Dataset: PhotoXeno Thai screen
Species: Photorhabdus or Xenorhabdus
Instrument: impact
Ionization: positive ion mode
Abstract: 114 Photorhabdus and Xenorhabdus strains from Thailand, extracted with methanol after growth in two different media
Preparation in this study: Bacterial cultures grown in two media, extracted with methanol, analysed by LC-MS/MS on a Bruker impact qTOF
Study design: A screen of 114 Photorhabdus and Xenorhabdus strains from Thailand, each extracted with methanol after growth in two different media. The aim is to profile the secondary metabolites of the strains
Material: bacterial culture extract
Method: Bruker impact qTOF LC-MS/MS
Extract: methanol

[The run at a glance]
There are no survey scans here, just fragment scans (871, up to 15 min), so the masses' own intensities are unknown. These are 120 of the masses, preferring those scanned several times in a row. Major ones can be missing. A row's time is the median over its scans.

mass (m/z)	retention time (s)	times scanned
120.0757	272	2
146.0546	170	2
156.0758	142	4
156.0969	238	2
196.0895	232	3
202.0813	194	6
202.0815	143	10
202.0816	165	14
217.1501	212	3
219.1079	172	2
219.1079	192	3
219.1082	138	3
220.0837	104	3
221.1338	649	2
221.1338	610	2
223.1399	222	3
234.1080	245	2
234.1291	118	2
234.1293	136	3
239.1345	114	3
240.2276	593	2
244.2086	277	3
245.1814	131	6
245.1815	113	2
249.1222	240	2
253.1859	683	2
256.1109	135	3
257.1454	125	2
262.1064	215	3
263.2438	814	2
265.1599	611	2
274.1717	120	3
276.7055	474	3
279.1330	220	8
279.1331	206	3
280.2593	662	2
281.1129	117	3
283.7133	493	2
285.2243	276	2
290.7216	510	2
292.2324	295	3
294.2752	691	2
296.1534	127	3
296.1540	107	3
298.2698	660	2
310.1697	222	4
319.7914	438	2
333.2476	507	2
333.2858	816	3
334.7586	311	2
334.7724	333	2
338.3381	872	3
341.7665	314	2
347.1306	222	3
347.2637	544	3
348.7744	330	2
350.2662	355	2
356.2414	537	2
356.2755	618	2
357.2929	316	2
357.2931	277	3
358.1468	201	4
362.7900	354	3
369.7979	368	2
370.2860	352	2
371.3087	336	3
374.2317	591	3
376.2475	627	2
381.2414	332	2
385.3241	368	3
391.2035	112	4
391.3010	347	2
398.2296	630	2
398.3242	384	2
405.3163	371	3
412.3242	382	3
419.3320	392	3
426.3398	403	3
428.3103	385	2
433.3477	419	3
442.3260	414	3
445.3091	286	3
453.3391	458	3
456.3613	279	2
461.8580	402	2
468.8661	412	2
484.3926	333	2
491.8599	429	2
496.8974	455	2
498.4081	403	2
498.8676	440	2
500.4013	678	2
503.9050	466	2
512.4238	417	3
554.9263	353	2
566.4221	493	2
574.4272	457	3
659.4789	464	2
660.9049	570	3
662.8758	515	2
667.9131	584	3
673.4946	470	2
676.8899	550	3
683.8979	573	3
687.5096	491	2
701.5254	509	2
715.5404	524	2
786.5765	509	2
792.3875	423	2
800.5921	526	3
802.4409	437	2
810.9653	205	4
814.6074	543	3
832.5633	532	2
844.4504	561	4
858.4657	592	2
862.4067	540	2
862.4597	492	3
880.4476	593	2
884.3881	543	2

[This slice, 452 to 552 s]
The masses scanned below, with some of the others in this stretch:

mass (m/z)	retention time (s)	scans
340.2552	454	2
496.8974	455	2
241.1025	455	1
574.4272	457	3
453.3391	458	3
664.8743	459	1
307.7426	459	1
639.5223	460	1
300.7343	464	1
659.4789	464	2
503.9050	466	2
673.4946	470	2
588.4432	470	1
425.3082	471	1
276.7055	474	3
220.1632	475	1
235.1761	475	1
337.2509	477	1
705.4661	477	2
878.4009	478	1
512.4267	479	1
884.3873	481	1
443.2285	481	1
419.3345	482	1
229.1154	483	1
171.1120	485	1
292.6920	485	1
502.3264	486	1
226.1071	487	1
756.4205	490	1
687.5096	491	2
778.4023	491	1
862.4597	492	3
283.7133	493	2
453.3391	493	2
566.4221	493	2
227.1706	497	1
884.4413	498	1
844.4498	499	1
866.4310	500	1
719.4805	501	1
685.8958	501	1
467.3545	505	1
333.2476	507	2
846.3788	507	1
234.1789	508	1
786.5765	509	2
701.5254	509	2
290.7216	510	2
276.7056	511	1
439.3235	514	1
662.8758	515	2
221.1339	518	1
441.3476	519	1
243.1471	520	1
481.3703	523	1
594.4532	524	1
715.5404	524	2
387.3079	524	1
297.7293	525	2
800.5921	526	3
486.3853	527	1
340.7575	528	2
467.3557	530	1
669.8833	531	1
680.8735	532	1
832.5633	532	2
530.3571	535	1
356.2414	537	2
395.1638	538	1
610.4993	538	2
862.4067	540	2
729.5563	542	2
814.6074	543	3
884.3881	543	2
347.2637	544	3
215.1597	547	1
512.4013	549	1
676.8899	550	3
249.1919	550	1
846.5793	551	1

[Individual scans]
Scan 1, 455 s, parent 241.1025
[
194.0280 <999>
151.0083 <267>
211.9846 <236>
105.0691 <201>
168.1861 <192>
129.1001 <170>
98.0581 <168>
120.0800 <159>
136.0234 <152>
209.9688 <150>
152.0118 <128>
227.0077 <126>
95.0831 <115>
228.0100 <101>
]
Unknown.

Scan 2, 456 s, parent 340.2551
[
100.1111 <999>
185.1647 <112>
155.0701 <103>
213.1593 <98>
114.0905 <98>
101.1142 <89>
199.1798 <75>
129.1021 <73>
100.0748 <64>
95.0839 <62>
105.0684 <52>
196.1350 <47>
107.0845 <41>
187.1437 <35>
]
By mass alone: 100.1111 C6H14N+. Tentative formulas, best first: C18H34N3O3+, score 0.10.

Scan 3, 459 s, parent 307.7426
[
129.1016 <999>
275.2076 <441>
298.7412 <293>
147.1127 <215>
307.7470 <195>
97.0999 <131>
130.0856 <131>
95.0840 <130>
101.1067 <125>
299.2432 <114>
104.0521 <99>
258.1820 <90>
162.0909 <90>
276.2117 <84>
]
By mass alone: 101.1067 C5H13N2+, 97.0999 C7H13+.

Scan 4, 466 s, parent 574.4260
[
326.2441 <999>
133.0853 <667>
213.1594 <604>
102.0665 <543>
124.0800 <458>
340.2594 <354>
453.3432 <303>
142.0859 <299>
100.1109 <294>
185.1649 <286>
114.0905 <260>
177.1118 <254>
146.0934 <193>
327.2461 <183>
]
Ion C32H56N5O4+, likely [M+H]+ of C32H55N5O4; structure open. Class: Carboxylic acids and derivatives. A better scan would help confirm this.
Chance of each structure for C32H55N5O4 [M+H]+:
  CC(C)C(NC(=O)C(C(C)C)N(C)C)C(=O)N(C)C(C(=O)N(C)C(C(=O)NCCc1ccccc1)C(C)C)C(C)C (in silico), p=0.11
  Rhabdopeptide 2, CNC(C(=O)N(C)C(CC(C)C)C(=O)NC(C(=O)N(C)C(C(=O)NCCc1ccccc1)C(C)C)C(C)C)C(C)C, p=0.10
  Rhabdopeptide 1, CNC(CC(C)C)C(=O)N(C)C(C(=O)NC(C(=O)N(C)C(C(=O)NCCc1ccccc1)C(C)C)C(C)C)C(C)C, p=0.08
  CNC(CC(C)C)C(=O)NC(C(=O)N(C)C(C(=O)N(C)C(C(=O)NCCc1ccccc1)C(C)C)C(C)C)C(C)C, p=0.07
  none of these, p=0.64
Assigned peaks:
  100.1109 C6H14N+
  102.0665 C3H8N3O+
  114.0905 C6H12NO+
  142.0859 C7H12NO2+
  185.1649 C10H21N2O+
  213.1594 C11H21N2O2+

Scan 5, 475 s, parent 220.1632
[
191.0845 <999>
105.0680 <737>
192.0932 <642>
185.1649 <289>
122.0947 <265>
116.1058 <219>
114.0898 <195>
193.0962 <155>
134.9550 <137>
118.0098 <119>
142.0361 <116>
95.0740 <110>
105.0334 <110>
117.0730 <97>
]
Unknown.

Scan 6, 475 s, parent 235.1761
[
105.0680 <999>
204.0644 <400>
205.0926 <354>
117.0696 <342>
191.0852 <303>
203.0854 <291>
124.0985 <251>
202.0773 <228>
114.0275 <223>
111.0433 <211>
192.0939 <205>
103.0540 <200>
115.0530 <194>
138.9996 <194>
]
Unassigned.

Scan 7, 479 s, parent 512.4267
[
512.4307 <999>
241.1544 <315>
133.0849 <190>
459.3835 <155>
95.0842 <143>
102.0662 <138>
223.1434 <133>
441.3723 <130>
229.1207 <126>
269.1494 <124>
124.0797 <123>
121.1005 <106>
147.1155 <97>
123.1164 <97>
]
Tentative formulas, best first: C30H58NO5+, score 0.73. Assuming C30H58NO5+: assigned ions: 459.3835 C30H51O3+, 441.3723 C30H49O2+, 241.1544 C17H21O+, 229.1207 C15H17O2+, 147.1155 C11H15+, 123.1164 C9H15+, 121.1005 C9H13+, 95.0842 C7H11+.

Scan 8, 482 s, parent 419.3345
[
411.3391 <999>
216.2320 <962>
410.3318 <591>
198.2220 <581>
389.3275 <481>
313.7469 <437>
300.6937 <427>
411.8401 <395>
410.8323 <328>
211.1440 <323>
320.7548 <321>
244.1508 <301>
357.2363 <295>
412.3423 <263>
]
Losses from the precursor: CH2O to 389.3275.

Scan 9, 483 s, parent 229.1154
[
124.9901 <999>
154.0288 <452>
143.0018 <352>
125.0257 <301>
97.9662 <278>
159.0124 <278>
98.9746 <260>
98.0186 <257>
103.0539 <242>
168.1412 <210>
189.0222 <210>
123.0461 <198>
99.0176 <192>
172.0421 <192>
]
Not annotated.

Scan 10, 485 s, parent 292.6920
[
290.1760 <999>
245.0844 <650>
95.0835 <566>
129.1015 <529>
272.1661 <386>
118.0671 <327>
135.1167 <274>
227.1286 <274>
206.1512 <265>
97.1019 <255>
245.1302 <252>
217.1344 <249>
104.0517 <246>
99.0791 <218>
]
Not annotated.

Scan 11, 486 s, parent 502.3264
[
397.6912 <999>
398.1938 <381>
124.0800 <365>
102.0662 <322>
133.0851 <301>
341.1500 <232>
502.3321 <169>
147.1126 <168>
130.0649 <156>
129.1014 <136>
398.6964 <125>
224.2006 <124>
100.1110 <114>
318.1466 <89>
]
Ion formula probably C25H48N3O5S+. A better scan would help confirm this. Much of the strong signal is not assigned to this ion.

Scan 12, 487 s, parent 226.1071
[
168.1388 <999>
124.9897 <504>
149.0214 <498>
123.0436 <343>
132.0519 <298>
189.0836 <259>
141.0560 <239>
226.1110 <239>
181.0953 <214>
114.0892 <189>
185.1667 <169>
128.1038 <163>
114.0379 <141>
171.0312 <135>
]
No confident match or formula.

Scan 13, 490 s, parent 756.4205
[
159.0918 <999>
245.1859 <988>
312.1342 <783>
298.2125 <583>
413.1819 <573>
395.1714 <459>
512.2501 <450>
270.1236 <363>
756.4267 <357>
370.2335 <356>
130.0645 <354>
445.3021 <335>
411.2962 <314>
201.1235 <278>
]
[M+H]+ of C38H57N7O9; a weak lead is CCC(C)C1NC(=O)C(C(C)C)NC(=O)C(C(C)O)NC(=O)C(Cc2c[nH]c3ccccc23)NC(=O)C(NC(C)=O)C(C)OC(=O)C(CC(C)C)NC1=O or something close to it. Class: Peptidomimetics.
Chance of each structure for C38H57N7O9 [M+H]+:
  CCC(C)C1NC(=O)C(C(C)C)NC(=O)C(C(C)O)NC(=O)C(Cc2c[nH]c3ccccc23)NC(=O)C(NC(C)=O)C(C)OC(=O)C(CC(C)C)NC1=O, p=0.38
  none of these, p=0.62
Assigned peaks:
  130.0645 C9H8N+
  159.0918 C10H11N2+
  201.1235 C9H17N2O3+
  512.2501 C26H34N5O6+
  756.4267 C38H58N7O9+ (precursor)

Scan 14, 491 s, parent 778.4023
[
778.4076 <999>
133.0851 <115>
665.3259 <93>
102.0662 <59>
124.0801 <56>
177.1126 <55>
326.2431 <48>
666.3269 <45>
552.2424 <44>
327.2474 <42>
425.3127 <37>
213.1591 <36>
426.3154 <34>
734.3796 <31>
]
Appears at about the same time as scan 13, and the two masses fit one molecule, C38H57N7O9, as [M+H]+ there and [M+Na]+ here. [M+Na]+ of C38H57N7O9; a weak lead is CCC(C)C1NC(=O)C(C(C)C)NC(=O)C(C(C)O)NC(=O)C(Cc2c[nH]c3ccccc23)NC(=O)C(NC(C)=O)C(C)OC(=O)C(CC(C)C)NC1=O or something close to it. Another ion of the same compound would help confirm this.
Assigned peaks:
  102.0662 C3H8N3O+
  778.4076 C38H57N7NaO9+ (precursor)

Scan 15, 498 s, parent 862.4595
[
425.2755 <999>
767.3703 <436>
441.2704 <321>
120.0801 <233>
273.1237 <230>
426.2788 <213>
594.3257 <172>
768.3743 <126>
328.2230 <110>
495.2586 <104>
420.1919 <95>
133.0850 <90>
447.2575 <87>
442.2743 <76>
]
Ion formula probably C45H64N7O10+. Another ion of the same compound would help confirm this.
Assigned peaks:
  120.0801 C8H10N+
  767.3703 C42H51N6O8+

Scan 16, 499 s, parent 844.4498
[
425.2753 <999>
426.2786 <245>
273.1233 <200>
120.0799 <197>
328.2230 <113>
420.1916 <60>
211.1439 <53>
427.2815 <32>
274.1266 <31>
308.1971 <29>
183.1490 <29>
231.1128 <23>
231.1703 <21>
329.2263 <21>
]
Ion formula probably C45H62N7O9+.
Assigned peaks:
  120.0799 C8H10N+
  211.1439 C11H19N2O2+

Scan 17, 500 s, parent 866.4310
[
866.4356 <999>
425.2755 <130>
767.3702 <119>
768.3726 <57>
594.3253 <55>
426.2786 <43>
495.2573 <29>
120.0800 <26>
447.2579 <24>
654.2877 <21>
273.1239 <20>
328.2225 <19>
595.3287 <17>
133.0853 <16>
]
Ion formula probably C45H61N7NaO9+. Another ion of the same compound would help confirm this.
Assigned peaks:
  120.0800 C8H10N+
  866.4356 C45H61N7NaO9+ (precursor)

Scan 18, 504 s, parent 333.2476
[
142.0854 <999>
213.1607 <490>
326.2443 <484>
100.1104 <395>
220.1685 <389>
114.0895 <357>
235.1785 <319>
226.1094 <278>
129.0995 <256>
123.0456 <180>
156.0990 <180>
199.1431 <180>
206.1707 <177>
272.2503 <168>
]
By mass alone: 100.1104 C6H14N+.

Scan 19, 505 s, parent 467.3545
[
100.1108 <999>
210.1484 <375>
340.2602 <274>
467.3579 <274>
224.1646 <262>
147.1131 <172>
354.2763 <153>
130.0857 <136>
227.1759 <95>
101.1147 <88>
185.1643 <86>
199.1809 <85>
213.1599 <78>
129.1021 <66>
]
Ion formula probably C25H47N4O4+.
Assigned peaks:
  100.1108 C6H14N+
  129.1021 C6H13N2O+
  130.0857 C6H12NO2+
  147.1131 C6H15N2O2+
  185.1643 C10H21N2O+
  199.1809 C11H23N2O+
  210.1484 C12H20NO2+
  213.1599 C11H21N2O2+
  224.1646 C13H22NO2+
  467.3579 C25H47N4O4+ (precursor)

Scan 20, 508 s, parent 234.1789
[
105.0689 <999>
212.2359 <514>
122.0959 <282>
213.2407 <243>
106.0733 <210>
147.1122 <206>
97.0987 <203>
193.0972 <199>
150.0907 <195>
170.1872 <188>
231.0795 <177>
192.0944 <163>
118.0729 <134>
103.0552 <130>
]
By mass alone: 97.0987 C7H13+.

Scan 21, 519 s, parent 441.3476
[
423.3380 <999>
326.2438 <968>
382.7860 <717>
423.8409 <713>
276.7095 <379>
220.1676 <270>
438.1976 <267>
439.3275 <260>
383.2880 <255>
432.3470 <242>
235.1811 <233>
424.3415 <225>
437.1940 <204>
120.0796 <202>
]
Losses from the precursor: H2O to 423.3380.

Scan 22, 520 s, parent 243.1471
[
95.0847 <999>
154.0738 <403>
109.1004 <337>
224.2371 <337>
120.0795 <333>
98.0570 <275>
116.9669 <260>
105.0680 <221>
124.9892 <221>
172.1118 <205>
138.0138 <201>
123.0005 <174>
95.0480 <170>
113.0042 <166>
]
Ion formula probably C15H19N2O+. A better scan would help confirm this. Much of the strong signal is not assigned to this ion.

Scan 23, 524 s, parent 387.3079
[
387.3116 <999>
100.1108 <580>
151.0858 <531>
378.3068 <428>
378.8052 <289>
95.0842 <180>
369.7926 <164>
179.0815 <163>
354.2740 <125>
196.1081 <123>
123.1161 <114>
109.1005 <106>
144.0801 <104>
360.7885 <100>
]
By mass alone: 100.1108 C6H14N+.

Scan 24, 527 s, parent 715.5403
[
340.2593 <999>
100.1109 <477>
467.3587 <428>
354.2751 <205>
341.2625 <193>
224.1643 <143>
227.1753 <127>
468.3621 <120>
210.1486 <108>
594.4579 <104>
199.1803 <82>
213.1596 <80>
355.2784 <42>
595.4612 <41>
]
Ion formula probably C40H71N6O5+.
Assigned peaks:
  100.1109 C6H14N+
  199.1803 C11H23N2O+
  210.1486 C12H20NO2+
  213.1596 C11H21N2O2+
  224.1643 C13H22NO2+
  227.1753 C12H23N2O2+

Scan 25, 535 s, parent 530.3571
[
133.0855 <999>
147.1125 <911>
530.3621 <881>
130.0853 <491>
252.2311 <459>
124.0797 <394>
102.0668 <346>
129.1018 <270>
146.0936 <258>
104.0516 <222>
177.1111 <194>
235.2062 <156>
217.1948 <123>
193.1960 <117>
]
Ion formula probably C27H52N3O5S+.
Chance of each structure for C27H51N3O5S [M+H]+:
  CCCCCCC=CCCCCCC(O)CC(=O)NC(CCSC)C(=O)NC(CCCCN)C(=O)O (in silico), p=0.19
  none of these, p=0.81
Assigned peaks:
  104.0516 C4H10NS+
  129.1018 C6H13N2O+
  130.0853 C6H12NO2+
  147.1125 C6H15N2O2+
  193.1960 C14H25+
  235.2062 C16H27O+
  252.2311 C16H30NO+
  530.3621 C27H52N3O5S+ (precursor)

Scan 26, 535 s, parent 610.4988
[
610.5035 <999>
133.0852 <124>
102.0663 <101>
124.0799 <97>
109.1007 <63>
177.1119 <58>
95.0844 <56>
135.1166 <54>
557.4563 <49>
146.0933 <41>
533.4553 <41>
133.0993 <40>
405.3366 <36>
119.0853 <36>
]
Ion C36H68NO6+, likely [M+NH4]+ of C36H64O6; structure open.
Assigned peaks:
  95.0844 C7H11+
  109.1007 C8H13+
  119.0853 C9H11+
  133.0993 C10H13+
  135.1166 C10H15+
  405.3366 C26H45O3+
  533.4553 C34H61O4+ (C2H7NO2 lost)
  557.4563 C36H61O4+ (2 H2O + NH3 lost)
  610.5035 C36H68NO6+ (precursor)

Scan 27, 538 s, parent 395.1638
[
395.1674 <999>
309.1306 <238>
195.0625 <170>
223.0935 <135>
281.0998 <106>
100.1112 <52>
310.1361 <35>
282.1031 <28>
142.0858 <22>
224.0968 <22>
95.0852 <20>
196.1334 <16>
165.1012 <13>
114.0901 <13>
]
Ion C18H28NaO8+, likely [M+Na]+ of C18H28O8; structure open.
Chance of each structure for C18H28O8 [M+Na]+:
  CC1CCCC(=O)OC(C)CC(=O)OC(C)CC(=O)OC(C)CC(=O)O1 (in silico), p=0.15
  none of these, p=0.85
Assigned peaks:
  95.0852 C7H11+
  395.1674 C18H28NaO8+ (precursor)

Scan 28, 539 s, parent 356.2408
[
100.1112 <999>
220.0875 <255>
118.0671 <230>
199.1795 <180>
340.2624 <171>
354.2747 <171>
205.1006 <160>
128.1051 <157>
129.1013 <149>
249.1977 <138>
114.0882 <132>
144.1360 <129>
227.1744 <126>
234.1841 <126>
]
By mass alone: 100.1112 C6H14N+.

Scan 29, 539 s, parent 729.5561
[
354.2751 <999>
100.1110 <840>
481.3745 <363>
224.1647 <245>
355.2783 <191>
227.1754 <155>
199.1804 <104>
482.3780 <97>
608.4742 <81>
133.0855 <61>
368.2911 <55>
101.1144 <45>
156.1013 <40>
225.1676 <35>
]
Ion C41H73N6O5+, likely [M+H]+ of C41H72N6O5; structure open. Class: Carboxylic acids and derivatives.
Chance of each structure for C41H72N6O5 [M+H]+:
  CNC(CC(C)C)C(=O)N(C)C(CC(C)C)C(=O)NC(C(=O)N(C)C(CC(C)C)C(=O)N(C)C(CC(C)C)C(=O)NCCc1ccccc1)C(C)C, p=0.06
  CNC(CC(C)C)C(=O)NC(C(=O)N(C)C(CC(C)C)C(=O)N(C)C(CC(C)C)C(=O)N(C)C(CC(C)C)C(=O)NCCc1ccccc1)C(C)C (in silico), p=0.06
  none of these, p=0.88
Assigned peaks:
  100.1110 C6H14N+
  156.1013 C8H14NO2+
  199.1804 C11H23N2O+
  224.1647 C13H22NO2+

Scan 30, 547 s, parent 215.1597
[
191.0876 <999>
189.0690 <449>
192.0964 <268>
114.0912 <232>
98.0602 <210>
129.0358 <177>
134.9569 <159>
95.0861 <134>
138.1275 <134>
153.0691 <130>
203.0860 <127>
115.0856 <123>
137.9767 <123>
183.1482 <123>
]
By mass alone: 138.1275 C9H16N+, 95.0861 C7H11+.

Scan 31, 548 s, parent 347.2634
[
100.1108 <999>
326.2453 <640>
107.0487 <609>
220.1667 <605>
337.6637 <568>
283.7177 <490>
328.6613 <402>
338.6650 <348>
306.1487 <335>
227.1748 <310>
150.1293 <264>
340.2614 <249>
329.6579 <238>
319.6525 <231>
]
By mass alone: 100.1108 C6H14N+.

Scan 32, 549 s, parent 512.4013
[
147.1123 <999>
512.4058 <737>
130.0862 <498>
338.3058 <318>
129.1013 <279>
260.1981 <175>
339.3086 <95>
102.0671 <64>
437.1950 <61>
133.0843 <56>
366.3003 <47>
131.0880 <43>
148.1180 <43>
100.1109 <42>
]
Ion C28H54N3O5+, likely [M+H]+ of C28H53N3O5; structure open.
Assigned peaks:
  100.1109 C6H14N+
  129.1013 C6H13N2O+
  130.0862 C6H12NO2+
  147.1123 C6H15N2O2+
  338.3058 C21H40NO2+
  366.3003 C22H40NO3+
  512.4058 C28H54N3O5+ (precursor)

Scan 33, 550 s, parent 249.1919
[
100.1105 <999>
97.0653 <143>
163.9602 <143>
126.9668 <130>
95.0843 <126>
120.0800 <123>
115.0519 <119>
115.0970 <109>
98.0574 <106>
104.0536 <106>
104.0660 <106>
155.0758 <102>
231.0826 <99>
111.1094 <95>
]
By mass alone: 100.1105 C6H14N+.

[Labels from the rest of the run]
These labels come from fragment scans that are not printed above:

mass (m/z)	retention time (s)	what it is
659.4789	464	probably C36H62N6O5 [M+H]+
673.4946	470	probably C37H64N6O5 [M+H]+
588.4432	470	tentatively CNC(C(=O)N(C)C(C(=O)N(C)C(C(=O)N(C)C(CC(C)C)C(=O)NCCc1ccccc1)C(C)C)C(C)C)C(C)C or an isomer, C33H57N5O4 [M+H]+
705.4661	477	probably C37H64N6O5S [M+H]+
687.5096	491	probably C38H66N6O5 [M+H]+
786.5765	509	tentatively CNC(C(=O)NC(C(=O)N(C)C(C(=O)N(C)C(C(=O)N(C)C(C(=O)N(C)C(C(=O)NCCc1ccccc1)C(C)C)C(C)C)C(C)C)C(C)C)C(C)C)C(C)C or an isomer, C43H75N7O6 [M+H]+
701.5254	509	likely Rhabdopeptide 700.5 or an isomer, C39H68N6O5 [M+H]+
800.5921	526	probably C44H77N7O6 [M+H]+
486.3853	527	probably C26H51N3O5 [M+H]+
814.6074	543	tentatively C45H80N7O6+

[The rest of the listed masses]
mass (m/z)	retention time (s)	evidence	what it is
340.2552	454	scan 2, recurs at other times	unknown (perhaps background, or a peak's tail)
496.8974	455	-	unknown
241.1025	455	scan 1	unknown
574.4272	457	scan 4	probably C32H55N5O4 [M+H]+
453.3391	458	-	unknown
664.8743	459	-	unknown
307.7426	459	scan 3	unknown
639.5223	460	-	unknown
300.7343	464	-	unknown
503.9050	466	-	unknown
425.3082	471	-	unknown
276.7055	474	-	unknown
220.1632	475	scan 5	unknown
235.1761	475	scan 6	unknown
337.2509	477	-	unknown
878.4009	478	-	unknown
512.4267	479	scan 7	unknown
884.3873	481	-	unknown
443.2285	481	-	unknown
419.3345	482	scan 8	unknown
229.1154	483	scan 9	unknown
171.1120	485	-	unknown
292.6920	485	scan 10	unknown
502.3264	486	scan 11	tentatively C25H48N3O5S+ (the spectrum may be mixed)
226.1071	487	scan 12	unknown
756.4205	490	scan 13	tentatively CCC(C)C1NC(=O)C(C(C)C)NC(=O)C(C(C)O)NC(=O)C(Cc2c[nH]c3ccccc23)NC(=O)C(NC(C)=O)C(C)OC(=O)C(CC(C)C)NC1=O or an isomer, C38H57N7O9 [M+H]+
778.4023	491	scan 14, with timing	probably [M+Na]+ of the molecule that gives 756.4205 (C38H57N7O9)
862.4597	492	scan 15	tentatively C45H64N7O10+
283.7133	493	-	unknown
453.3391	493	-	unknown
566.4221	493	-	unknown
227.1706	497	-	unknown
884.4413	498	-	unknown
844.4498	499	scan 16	tentatively C45H62N7O9+
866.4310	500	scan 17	tentatively C45H61N7NaO9+
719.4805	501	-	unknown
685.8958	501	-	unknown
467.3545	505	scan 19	tentatively C25H47N4O4+
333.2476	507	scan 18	unknown
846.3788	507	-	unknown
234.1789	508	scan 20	unknown
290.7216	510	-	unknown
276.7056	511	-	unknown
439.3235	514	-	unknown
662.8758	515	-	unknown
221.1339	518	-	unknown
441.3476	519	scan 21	unknown
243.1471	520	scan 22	tentatively C15H19N2O+ (the spectrum may be mixed)
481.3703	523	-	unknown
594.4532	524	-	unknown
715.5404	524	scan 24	tentatively C40H71N6O5+
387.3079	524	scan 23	unknown
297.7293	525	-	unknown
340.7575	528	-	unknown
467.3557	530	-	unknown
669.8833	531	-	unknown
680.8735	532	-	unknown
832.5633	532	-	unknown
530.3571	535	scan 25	tentatively C27H52N3O5S+
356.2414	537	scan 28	unknown
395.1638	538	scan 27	probably C18H28O8 [M+Na]+
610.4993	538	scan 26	probably C36H64O6 [M+NH4]+
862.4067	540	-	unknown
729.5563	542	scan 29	probably C41H72N6O5 [M+H]+
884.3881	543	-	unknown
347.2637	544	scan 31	unknown
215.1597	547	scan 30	unknown
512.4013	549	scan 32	probably C28H53N3O5 [M+H]+
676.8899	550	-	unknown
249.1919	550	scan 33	unknown
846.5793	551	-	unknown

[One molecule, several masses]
- At 490 s, 2 masses probably come from one molecule, tentatively CCC(C)C1NC(=O)C(C(C)C)NC(=O)C(C(C)O)NC(=O)C(Cc2c[nH]c3ccccc23)NC(=O)C(NC(C)=O)C(C)OC(=O)C(CC(C)C)NC1=O or an isomer (C38H57N7O9): 756.4205 [M+H]+ and 778.4023 [M+Na]+.